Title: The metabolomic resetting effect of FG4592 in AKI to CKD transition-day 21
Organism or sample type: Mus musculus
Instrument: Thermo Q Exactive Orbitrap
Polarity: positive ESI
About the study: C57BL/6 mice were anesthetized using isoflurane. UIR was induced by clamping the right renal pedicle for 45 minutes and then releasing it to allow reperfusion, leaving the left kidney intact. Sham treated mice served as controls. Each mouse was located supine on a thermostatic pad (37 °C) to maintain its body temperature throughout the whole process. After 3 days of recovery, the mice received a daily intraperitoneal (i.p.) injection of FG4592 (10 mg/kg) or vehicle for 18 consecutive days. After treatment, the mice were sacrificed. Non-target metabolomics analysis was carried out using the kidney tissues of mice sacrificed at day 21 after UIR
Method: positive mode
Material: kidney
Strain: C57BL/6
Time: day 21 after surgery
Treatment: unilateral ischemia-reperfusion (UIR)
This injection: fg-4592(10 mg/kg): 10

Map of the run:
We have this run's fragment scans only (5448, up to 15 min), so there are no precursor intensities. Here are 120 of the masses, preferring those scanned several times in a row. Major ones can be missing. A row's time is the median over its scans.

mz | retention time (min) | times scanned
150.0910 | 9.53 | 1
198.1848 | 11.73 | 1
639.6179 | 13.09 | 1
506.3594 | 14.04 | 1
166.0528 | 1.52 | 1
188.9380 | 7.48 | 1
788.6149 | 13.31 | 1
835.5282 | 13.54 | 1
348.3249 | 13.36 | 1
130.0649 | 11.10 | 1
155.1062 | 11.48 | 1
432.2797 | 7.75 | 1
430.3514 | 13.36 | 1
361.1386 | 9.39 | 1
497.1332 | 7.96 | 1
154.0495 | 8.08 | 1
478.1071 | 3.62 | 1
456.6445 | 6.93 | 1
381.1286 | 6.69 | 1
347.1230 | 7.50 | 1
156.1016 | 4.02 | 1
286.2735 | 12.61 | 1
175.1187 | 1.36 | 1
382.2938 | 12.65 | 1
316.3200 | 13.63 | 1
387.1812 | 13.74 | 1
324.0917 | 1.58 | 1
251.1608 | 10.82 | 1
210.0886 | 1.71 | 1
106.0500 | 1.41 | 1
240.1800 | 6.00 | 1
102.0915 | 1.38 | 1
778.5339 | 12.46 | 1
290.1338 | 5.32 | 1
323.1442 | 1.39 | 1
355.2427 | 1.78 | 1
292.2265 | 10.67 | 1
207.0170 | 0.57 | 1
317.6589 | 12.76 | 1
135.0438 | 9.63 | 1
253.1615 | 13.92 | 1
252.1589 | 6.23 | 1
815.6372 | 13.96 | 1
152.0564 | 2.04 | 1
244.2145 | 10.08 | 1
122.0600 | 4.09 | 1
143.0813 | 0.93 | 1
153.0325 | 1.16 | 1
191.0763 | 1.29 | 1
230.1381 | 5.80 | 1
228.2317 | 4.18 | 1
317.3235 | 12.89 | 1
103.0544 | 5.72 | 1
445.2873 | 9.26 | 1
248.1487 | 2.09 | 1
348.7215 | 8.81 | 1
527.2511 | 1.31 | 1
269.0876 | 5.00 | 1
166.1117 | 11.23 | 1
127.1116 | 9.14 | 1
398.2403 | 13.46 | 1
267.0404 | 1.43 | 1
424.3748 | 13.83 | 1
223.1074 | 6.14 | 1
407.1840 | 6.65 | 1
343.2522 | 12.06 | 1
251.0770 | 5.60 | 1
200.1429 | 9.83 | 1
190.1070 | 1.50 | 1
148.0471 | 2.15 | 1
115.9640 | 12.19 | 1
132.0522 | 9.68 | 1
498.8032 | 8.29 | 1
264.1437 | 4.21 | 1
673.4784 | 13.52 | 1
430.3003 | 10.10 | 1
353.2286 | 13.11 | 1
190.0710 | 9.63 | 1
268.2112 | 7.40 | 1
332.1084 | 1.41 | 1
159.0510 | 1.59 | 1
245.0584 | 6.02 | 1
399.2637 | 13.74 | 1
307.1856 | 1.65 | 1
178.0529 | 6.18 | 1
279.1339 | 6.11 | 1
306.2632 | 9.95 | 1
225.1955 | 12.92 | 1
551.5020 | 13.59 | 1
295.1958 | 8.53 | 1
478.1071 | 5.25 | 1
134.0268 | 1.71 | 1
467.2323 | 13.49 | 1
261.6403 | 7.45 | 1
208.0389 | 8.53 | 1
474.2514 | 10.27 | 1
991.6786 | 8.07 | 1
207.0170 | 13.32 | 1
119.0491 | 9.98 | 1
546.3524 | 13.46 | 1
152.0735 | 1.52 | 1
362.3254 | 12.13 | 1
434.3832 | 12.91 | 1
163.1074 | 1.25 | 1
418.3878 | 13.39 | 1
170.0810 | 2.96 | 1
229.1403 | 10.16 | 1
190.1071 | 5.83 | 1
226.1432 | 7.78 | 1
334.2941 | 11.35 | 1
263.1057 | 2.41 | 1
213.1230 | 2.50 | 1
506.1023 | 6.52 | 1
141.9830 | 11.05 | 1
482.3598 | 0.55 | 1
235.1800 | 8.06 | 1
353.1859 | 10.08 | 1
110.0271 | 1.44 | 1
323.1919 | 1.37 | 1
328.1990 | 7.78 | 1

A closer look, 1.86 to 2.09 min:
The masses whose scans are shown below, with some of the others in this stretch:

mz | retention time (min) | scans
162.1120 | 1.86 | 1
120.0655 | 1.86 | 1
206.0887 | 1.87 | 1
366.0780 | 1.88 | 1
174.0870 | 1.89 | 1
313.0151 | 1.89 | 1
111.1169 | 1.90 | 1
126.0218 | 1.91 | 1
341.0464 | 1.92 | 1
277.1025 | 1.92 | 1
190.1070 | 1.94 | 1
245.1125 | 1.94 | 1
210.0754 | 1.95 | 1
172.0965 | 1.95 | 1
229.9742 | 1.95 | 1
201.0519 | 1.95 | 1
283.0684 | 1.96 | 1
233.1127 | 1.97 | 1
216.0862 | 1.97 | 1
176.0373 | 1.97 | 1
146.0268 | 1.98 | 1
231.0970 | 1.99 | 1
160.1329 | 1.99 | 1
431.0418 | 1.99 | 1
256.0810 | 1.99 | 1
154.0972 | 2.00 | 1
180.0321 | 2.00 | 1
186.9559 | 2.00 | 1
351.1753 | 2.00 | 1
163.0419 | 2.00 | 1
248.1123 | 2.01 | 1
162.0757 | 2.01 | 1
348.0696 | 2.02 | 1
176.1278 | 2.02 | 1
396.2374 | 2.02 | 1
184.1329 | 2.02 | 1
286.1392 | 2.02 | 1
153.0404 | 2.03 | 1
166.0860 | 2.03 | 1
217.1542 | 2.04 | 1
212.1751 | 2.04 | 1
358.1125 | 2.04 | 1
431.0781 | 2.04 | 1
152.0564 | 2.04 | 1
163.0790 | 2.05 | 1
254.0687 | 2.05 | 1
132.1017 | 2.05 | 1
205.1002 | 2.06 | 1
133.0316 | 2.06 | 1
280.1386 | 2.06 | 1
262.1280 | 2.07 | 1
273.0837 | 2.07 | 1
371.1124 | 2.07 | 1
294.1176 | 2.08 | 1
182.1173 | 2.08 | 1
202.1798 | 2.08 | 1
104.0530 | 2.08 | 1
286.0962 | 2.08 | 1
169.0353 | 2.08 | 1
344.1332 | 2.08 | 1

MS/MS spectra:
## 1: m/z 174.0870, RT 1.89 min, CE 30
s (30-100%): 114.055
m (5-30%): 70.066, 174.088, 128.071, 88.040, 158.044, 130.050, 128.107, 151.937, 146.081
Best ion formula, uncertain: C6H12N3O3+. This scan alone may not settle the call. The spectrum may be mixed.
Candidates for C6H11N3O3 [M+H]+, with the chance of each: 2-oxoarginine, N=C(N)NCCCC(=O)C(=O)O, p=0.10 | something else, p=0.90
Peak formulas, by exact mass: 174.088 C6H12N3O3+ precursor | 130.050 C5H8NO3+ loss of CH4N2 | 114.055 C5H8NO2+ loss of CH4N2O | 88.040 C3H6NO2+ loss of C3H6N2O | 70.066 C4H8N+ loss of C2H4N2O3

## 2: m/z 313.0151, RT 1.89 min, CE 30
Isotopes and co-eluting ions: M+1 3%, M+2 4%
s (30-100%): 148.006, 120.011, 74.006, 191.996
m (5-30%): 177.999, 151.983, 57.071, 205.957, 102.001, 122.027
C8H13N2O7S2+; most likely C8H12N2O7S2 as [M+H]+. No structure assigned. Likely class: Carboxylic acids and derivatives.
Candidates for C8H12N2O7S2 [M+H]+, with the chance of each: NC(CSSCC(NC(=O)C(=O)O)C(=O)O)C(=O)O, p=0.46 | NC(CSSCC(N)C(=O)OC(=O)O)C(=O)OC=O, p=0.05 | something else, p=0.49
Peak formulas, by exact mass: 205.957 C5H4NO4S2+ loss of C3H9NO3 | 191.996 C5H6NO5S+ loss of C3H7NO2S | 148.006 C4H6NO3S+ loss of C4H7NO4S | 122.027 C3H8NO2S+ loss of C5H5NO5S | 120.011 C3H6NO2S+ loss of C5H7NO5S | 102.001 C3H4NOS+ | 74.006 C2H4NS+ | 57.071 C4H9+

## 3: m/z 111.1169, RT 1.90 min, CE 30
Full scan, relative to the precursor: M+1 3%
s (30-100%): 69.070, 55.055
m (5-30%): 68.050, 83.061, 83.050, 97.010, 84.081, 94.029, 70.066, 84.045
Ion formula C8H15+; adduct and structure open.
Peak formulas, by exact mass: 69.070 C5H9+ loss of C3H6 | 55.055 C4H7+ loss of C4H8

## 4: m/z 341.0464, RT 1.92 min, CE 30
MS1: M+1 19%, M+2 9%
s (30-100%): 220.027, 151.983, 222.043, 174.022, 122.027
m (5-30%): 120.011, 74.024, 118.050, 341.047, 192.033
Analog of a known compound (CC(NC(CSSCC(N)C(=O)O)C(=O)O)C(=O)O); mass difference +27.9949, +CO. Ion C10H17N2O7S2+, neutral C10H16N2O7S2. The link is tentative.
Peak formulas, by exact mass: 341.047 C10H17N2O7S2+ precursor | 222.043 C7H12NO5S+ loss of C3H5NO2S | 220.027 C7H10NO5S+ loss of C3H7NO2S | 192.033 C6H10NO4S+ loss of C4H7NO3S | 174.022 C6H8NO3S+ loss of C4H9NO4S | 122.027 C3H8NO2S+ | 120.011 C3H6NO2S+ | 118.050 C4H8NO3+ | 74.024 C2H4NO2+

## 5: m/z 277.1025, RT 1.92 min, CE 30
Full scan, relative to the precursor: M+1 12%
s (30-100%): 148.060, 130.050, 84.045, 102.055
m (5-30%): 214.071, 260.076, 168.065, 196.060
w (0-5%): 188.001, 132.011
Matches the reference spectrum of .gamma.-Glutamyl-L-glutamic Acid. Formula C10H16N2O7, ion [M+H]+, structure NC(CCC(=O)NC(CCC(=O)O)C(=O)O)C(=O)O. Isomers are not excluded. Class: Organic acids and derivatives > Carboxylic acids and derivatives.
Peak formulas, by exact mass: 260.076 C10H14NO7+ loss of NH3 | 214.071 C9H12NO5+ loss of CH5NO2 | 196.060 C9H10NO4+ | 168.065 C8H10NO3+ loss of C2H7NO4 | 148.060 C5H10NO4+ (*NC(CCC(=O)O)C(=O)O) | 130.050 C5H8NO3+ (*C(=O)CCC(N)C(=O)O) | 102.055 C4H8NO2+ (*CCC(N)C(=O)O) | 84.045 C4H6NO+ loss of C6H11NO6

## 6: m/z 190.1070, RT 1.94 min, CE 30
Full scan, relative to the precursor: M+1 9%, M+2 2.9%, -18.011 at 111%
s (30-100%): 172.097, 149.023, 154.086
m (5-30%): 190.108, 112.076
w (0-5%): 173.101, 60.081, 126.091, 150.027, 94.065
Ion formula C8H16NO4+; adduct and structure open.
Peak formulas, by exact mass: 190.108 C8H16NO4+ precursor | 172.097 C8H14NO3+ loss of H2O | 154.086 C8H12NO2+ loss of 2 H2O | 126.091 C7H12NO+ loss of CH2O2 + H2O | 112.076 C6H10NO+ loss of C2H6O3 | 60.081 C3H10N+ loss of C5H6O4

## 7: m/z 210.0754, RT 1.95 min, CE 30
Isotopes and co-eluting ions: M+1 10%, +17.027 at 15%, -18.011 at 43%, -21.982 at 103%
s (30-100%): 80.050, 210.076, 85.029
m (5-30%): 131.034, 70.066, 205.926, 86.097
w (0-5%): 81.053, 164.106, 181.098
C10H12NO4+; most likely C10H12NO4 as [M]+. No structure assigned.
Candidates for C10H12NO4 [M]+, with the chance of each: O=C(O)CCC(C(=O)O)[n+]1ccccc1 (in silico), p=0.22 | something else, p=0.78
Peak formulas, by exact mass: 210.076 C10H12NO4+ precursor | 131.034 C5H7O4+ loss of C5H5N | 85.029 C4H5O2+ loss of C6H7NO2 | 80.050 C5H6N+ loss of C5H6O4 | 70.066 C4H8N+ loss of C6H4O4

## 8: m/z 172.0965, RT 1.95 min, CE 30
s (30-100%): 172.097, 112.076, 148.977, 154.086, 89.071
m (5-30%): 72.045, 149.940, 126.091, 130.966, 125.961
Ion formula C8H14NO3+; adduct and structure open.
Peak formulas, by exact mass: 172.097 C8H14NO3+ precursor | 154.086 C8H12NO2+ loss of H2O | 126.091 C7H12NO+ loss of CH2O2 | 112.076 C6H10NO+ loss of C2H4O2 | 72.045 C3H6NO+ loss of C5H8O2

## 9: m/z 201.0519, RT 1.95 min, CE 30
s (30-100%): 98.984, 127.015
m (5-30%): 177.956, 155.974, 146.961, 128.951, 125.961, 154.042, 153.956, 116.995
C5H14O6P+; most likely C5H13O6P as [M+H]+. No structure assigned.
Candidates for C5H13O6P [M+H]+, with the chance of each: 1,3-dihydroxypropan-2-yl ethyl hydrogen phosphate, CCOP(=O)(O)OC(CO)CO, p=0.09 | 2,3-dihydroxypropyl ethyl hydrogen phosphate, CCOP(=O)(O)OCC(O)CO, p=0.08 | something else, p=0.83
Peak formulas, by exact mass: 127.015 C2H8O4P+ loss of C3H6O2 | 116.995 H6O5P+ loss of C5H8O | 98.984 H4O4P+ loss of C5H10O2

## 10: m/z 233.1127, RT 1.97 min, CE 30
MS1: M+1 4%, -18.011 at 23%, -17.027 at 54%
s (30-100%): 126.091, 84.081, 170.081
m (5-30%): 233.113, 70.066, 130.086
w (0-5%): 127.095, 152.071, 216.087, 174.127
C9H17N2O5+; most likely C9H16N2O5 as [M+H]+. No structure assigned. Likely class: Carboxylic acids and derivatives.
Candidates for C9H16N2O5 [M+H]+, with the chance of each: 2-amino-6-[(2-carboxyacetyl)amino]hexanoic acid, NC(CCCCNC(=O)CC(=O)O)C(=O)O, p=0.24 | something else, p=0.76
Peak formulas, by exact mass: 233.113 C9H17N2O5+ precursor | 216.087 C9H14NO5+ loss of NH3 | 170.081 C8H12NO3+ loss of CH5NO2 | 152.071 C8H10NO2+ | 130.086 C6H12NO2+ loss of C3H5NO3 | 126.091 C7H12NO+ loss of C2H5NO4 | 84.081 C5H10N+ loss of C4H7NO5 | 70.066 C4H8N+ loss of C5H9NO5

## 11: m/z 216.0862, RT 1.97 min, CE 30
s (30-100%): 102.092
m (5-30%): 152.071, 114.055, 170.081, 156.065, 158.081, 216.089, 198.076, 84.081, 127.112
Appears at about the same time as scan 10, and together they fit one molecule, C9H16N2O5, as [M+H]+ there and [M+H-NH3]+ here. So this ion is probably C9H14NO5+.
Peak formulas, by exact mass: 216.089 C9H14NO5+ precursor | 198.076 C9H12NO4+ loss of H2O | 170.081 C8H12NO3+ loss of CH2O2 | 158.081 C7H12NO3+ loss of C2H2O2 | 156.065 C7H10NO3+ loss of C2H4O2 | 152.071 C8H10NO2+ loss of CH2O2 + H2O | 114.055 C5H8NO2+ loss of C4H6O3 | 102.092 C5H12NO+ loss of C4H2O4 | 84.081 C5H10N+ loss of C4H4O5

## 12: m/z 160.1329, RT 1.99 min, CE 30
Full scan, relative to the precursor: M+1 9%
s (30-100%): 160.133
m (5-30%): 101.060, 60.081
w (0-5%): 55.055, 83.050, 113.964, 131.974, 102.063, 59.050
Ion formula C8H18NO2+; adduct and structure open.
Peak formulas, by exact mass: 160.133 C8H18NO2+ precursor | 101.060 C5H9O2+ loss of C3H9N | 83.050 C5H7O+ | 60.081 C3H10N+ loss of C5H8O2 | 55.055 C4H7+ loss of C4H11NO2

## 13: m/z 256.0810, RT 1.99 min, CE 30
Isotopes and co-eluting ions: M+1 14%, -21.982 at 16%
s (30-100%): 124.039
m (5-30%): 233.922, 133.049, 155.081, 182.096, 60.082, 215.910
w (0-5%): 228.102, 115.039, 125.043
[M]+ of C11H14NO6, probably ribosylnicotinic acid, O=C([O-])c1ccc[n+](C2OC(CO)C(O)C2O)c1. Likely class: Organooxygen compounds.
Candidates for C11H13NO6 [M]+, with the chance of each: ribosylnicotinic acid, O=C([O-])c1ccc[n+](C2OC(CO)C(O)C2O)c1, p=0.80 | something else, p=0.20
Peak formulas, by exact mass: 133.049 C5H9O4+ (*C1OC(CO)C(O)C1O) | 124.039 C6H6NO2+ (*[n+]1cccc(C(=O)[O-])c1) | 115.039 C5H7O3+ loss of C6H7NO3 | 60.082 C3H10N+ loss of C8H4O6

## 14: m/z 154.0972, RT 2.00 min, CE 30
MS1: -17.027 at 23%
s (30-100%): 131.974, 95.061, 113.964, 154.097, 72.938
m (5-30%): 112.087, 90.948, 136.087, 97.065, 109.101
Ion formula C7H12N3O+; adduct and structure open.

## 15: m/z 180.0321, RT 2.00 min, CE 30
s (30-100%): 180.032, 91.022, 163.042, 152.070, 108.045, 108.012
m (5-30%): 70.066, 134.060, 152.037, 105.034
Best ion formula, uncertain: C5H10NO4S+. This spectrum alone may not be enough to confirm it. The spectrum may be mixed.

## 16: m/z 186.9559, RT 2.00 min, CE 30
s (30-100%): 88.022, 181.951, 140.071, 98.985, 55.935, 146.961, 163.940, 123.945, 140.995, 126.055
Reads as iron adduct ion (FeC4H5NO4+). The spectrum may be mixed.

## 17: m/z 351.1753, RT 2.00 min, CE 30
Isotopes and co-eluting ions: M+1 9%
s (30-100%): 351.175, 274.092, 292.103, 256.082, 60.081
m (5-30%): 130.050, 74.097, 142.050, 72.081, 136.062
Best ion formula, uncertain: C14H27N2O8+.
Peak formulas, by exact mass: 351.175 C14H27N2O8+ precursor | 292.103 C11H18NO8+ loss of C3H9N | 274.092 C11H16NO7+ | 256.082 C11H14NO6+ | 142.050 C6H8NO3+ | 130.050 C5H8NO3+ | 74.097 C4H12N+ | 72.081 C4H10N+ | 60.081 C3H10N+

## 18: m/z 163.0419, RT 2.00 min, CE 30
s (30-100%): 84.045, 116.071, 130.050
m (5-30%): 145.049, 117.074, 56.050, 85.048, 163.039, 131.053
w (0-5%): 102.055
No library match. Formula: undetermined. By mass alone: 84.045 C4H6NO+. Possible markers: 84.045 (glutamate or glutamine fragment). The spectrum may be mixed.

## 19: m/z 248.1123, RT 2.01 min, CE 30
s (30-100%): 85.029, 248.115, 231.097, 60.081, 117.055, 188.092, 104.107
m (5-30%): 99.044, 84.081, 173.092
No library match. Formula: undetermined. Losses from the precursor: C2H4O2 to 188.092. By mass alone: 173.092 C7H13N2O3+, 117.055 C5H9O3+, 104.107 C5H14NO+, 99.044 C5H7O2+, 85.029 C4H5O2+, 84.081 C5H10N+. Possible markers: 104.107 (choline), 85.029 (the acylcarnitine marker), 84.081 (lysine or pipecolate immonium). The spectrum may be mixed.

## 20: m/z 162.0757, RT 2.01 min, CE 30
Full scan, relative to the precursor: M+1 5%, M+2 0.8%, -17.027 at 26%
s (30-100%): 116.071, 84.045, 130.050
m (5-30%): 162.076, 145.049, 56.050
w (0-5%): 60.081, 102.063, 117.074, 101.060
Putatively Glutamic acid gamma methyl ester (C6H11NO4, [M+H]+): O=C(CCC(N)C(=O)O)OC.
Peak formulas, by exact mass: 162.076 C6H12NO4+ precursor | 145.049 C6H9O4+ loss of NH3 | 130.050 C5H8NO3+ loss of CH4O | 116.071 C5H10NO2+ loss of CH2O2 | 84.045 C4H6NO+ loss of C2H6O3 | 56.050 C3H6N+ loss of C3H6O4

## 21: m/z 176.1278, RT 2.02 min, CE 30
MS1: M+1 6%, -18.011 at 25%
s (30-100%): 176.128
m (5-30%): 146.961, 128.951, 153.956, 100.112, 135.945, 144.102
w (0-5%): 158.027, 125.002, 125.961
Best ion formula, uncertain: C8H18NO3+.

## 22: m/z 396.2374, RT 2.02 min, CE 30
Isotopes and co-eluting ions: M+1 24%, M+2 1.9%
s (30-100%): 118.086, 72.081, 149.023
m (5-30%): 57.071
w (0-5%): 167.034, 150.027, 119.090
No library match. Formula candidates: C21H34NO6+ 0.90. If C21H34NO6+: fragments: 167.034 C8H7O4+, 149.023 C8H5O3+, 118.086 C5H12NO2+, 72.081 C4H10N+, 57.071 C4H9+.

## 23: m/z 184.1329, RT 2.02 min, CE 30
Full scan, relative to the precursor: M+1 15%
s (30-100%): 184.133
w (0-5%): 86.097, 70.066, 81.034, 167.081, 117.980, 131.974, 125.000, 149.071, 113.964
Ion formula C10H18NO2+; adduct and structure open.

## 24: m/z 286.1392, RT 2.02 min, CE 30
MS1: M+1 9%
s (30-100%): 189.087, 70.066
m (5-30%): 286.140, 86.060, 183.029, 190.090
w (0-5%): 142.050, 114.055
[M+H]+ of C12H19N3O5; probably O=C(O)CNC(=O)C1CC(O)CN1C(=O)C1CCCN1 or a near isomer. Likely class: Carboxylic acids and derivatives.
Peak formulas, by exact mass: 286.140 C12H20N3O5+ precursor | 189.087 C7H13N2O4+ loss of C5H7NO | 183.029 C8H7O5+ loss of C4H13N3 | 142.050 C6H8NO3+ loss of C6H12N2O2 | 86.060 C4H8NO+ | 70.066 C4H8N+

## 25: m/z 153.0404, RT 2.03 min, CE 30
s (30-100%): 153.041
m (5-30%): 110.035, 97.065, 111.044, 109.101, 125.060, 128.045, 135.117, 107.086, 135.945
Best ion formula, uncertain: C5H5N4O2+. This scan alone may not settle the call. The spectrum may be mixed.

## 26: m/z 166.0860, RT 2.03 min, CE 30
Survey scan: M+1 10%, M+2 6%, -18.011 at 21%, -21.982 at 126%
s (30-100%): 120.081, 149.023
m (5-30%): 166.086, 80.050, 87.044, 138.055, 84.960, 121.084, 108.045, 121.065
[M+H]+ of C9H11NO2, probably Phenylalanine, NC(Cc1ccccc1)C(=O)O.
Candidates for C9H11NO2 [M+H]+, with the chance of each: Phenylalanine, NC(Cc1ccccc1)C(=O)O, p=0.84 | something else, p=0.16
Peak formulas, by exact mass: 166.086 C9H12NO2+ precursor | 138.055 C7H8NO2+ loss of C2H4 | 121.065 C8H9O+ loss of CH3NO | 120.081 C8H10N+ phenylalanine immonium | 108.045 C6H6NO+ loss of C3H6O | 87.044 C4H7O2+ loss of C5H5N | 80.050 C5H6N+ loss of C4H6O2

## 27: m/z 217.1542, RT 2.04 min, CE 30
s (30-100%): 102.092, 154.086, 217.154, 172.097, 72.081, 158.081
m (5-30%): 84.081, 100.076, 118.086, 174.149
Best ion formula, uncertain: C10H21N2O3+.
Peak formulas, by exact mass: 217.154 C10H21N2O3+ precursor | 174.149 C9H20NO2+ loss of HNCO | 172.097 C8H14NO3+ loss of C2H7N | 158.081 C7H12NO3+ loss of C3H9N | 154.086 C8H12NO2+ | 118.086 C5H12NO2+ loss of C5H9NO | 102.092 C5H12NO+ loss of C5H9NO2 | 100.076 C5H10NO+ loss of C5H11NO2 | 84.081 C5H10N+ loss of C5H11NO3 | 72.081 C4H10N+ loss of C6H11NO3

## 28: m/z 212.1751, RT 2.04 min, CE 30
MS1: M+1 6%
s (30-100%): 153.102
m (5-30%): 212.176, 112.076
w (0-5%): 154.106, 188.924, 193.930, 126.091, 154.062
Ion formula C11H22N3O+; adduct and structure open.
Peak formulas, by exact mass: 212.176 C11H22N3O+ precursor | 153.102 C8H13N2O+ loss of C3H9N | 112.076 C6H10NO+ loss of C5H12N2

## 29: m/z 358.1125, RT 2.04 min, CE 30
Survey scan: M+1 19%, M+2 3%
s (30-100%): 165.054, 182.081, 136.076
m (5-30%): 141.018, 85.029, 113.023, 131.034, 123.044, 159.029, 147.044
Ion formula C15H20NO9+; adduct and structure open. Likely class: Carboxylic acids and derivatives.
Peak formulas, by exact mass: 182.081 C9H12NO3+ loss of C6H8O6 | 165.054 C9H9O3+ loss of C6H11NO6 | 159.029 C6H7O5+ loss of C9H13NO4 | 147.044 C9H7O2+ | 141.018 C6H5O4+ | 136.076 C8H10NO+ | 131.034 C5H7O4+ | 123.044 C7H7O2+ | 113.023 C5H5O3+ | 85.029 C4H5O2+

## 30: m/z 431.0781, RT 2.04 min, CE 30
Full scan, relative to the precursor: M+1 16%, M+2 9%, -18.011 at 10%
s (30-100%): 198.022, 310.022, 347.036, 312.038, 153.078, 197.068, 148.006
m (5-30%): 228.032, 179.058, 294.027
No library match. Formula candidates: C13H23N2O10S2+ 0.21.

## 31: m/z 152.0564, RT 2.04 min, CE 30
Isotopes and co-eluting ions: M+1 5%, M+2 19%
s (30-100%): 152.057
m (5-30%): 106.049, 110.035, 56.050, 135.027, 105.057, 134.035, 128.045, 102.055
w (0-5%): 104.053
Ion formula C5H6N5O+; adduct and structure open.

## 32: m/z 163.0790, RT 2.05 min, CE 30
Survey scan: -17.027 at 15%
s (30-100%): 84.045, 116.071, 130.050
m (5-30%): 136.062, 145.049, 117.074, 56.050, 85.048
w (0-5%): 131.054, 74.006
[M+H]+ of C6H11NO4, probably Glutamic acid gamma methyl ester, COC(=O)CCC(N)C(=O)O. Likely class: Carboxylic acids and derivatives. The selected precursor is its M+1 isotope peak.

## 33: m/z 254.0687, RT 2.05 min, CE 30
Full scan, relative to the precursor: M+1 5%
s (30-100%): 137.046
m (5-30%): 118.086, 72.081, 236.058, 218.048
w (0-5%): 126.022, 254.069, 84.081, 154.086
Best ion formula, uncertain: C8H16NO6S+. This scan alone may not settle the call.

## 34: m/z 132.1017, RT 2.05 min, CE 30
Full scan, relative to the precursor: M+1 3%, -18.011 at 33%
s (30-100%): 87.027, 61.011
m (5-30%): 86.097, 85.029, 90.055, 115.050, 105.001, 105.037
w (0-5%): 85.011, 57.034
C6H14NO2+; most likely C6H13NO2 as [M+H]+. No structure assigned. Some main peaks are unassigned, so the spectrum may be mixed.

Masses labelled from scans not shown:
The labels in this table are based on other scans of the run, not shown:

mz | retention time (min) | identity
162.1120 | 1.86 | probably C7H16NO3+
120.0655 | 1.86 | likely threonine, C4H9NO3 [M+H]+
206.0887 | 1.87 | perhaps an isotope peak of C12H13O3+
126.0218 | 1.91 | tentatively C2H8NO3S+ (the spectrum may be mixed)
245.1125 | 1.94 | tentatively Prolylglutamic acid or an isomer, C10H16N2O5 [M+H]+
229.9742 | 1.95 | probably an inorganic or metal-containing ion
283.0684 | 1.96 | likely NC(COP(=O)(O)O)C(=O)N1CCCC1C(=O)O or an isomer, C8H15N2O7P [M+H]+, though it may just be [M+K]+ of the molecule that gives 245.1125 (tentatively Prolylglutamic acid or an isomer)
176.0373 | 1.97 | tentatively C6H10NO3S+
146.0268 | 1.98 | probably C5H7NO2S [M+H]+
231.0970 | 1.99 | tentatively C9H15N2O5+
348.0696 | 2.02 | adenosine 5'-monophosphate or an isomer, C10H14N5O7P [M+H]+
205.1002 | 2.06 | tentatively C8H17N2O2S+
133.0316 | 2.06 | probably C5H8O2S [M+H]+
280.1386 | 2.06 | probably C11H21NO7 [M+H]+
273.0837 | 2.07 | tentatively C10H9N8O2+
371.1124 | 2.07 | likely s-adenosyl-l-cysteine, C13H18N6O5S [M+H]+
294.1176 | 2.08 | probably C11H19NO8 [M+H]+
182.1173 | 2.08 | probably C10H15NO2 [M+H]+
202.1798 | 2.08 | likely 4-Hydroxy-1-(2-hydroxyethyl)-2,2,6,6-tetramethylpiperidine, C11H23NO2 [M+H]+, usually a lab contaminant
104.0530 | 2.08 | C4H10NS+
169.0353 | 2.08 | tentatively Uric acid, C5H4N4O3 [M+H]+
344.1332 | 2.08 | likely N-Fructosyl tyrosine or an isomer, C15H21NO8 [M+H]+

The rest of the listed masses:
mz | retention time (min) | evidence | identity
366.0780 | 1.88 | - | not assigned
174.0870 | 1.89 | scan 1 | tentatively C6H12N3O3+ (the spectrum may be mixed)
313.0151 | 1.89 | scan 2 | probably C8H12N2O7S2 [M+H]+
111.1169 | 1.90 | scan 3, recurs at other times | C8H15+ (perhaps background, or a peak's tail)
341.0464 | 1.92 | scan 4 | C10H17N2O7S2+
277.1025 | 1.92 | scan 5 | putatively .gamma.-Glutamyl-L-glutamic Acid, C10H16N2O7 [M+H]+
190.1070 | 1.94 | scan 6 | C8H16NO4+
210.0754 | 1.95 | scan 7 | probably C10H12NO4 [M]+
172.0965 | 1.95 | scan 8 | C8H14NO3+
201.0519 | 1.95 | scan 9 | probably C5H13O6P [M+H]+
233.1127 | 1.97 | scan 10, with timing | probably [M+NH4]+ of the molecule that gives 216.0862 (C9H13NO5)
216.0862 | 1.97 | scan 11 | probably C9H13NO5 [M+H]+
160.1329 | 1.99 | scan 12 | C8H18NO2+
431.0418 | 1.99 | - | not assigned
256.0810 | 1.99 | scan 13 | likely ribosylnicotinic acid, C11H14NO6 [M]+
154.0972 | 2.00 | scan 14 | probably C7H12N3O+
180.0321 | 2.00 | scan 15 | tentatively C5H10NO4S+ (the spectrum may be mixed)
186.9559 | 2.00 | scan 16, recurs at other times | probably an iron adduct ion (perhaps background, or a peak's tail)
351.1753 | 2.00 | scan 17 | tentatively C14H27N2O8+
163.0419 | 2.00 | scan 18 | not assigned
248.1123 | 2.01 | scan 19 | not assigned
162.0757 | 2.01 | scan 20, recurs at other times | putatively Glutamic acid gamma methyl ester, C6H11NO4 [M+H]+ (perhaps background, or a peak's tail)
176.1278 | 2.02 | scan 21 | tentatively C8H18NO3+
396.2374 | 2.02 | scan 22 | not assigned
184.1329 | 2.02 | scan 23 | probably C10H18NO2+
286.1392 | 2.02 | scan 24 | likely O=C(O)CNC(=O)C1CC(O)CN1C(=O)C1CCCN1 or an isomer, C12H19N3O5 [M+H]+
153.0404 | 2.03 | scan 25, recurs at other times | tentatively C5H5N4O2+ (the spectrum may be mixed) (perhaps background, or a peak's tail)
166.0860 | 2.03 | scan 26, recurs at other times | likely Phenylalanine, C9H11NO2 [M+H]+ (perhaps background, or a peak's tail)
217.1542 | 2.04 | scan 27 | tentatively C10H21N2O3+
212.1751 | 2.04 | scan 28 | C11H22N3O+
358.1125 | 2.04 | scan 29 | C15H20NO9+
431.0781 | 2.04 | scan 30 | not assigned
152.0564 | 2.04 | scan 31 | probably C5H6N5O+
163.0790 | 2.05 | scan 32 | perhaps an isotope peak of C6H12NO4+
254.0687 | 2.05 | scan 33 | tentatively C8H16NO6S+
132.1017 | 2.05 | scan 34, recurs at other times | probably C6H13NO2 [M+H]+ (the spectrum may be mixed) (perhaps background, or a peak's tail)
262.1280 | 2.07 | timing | probably [M+H-H2O]+ of the molecule that gives 280.1386 (C11H21NO7)
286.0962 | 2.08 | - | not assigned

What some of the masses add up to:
- At 1.97 min, 2 masses probably come from one molecule, C9H13NO5: 216.0862 [M+H]+ and 233.1127 [M+NH4]+.
- At 2.06 min, 2 masses probably come from one molecule, C11H21NO7: 280.1386 [M+H]+ and 262.1280 [M+H-H2O]+.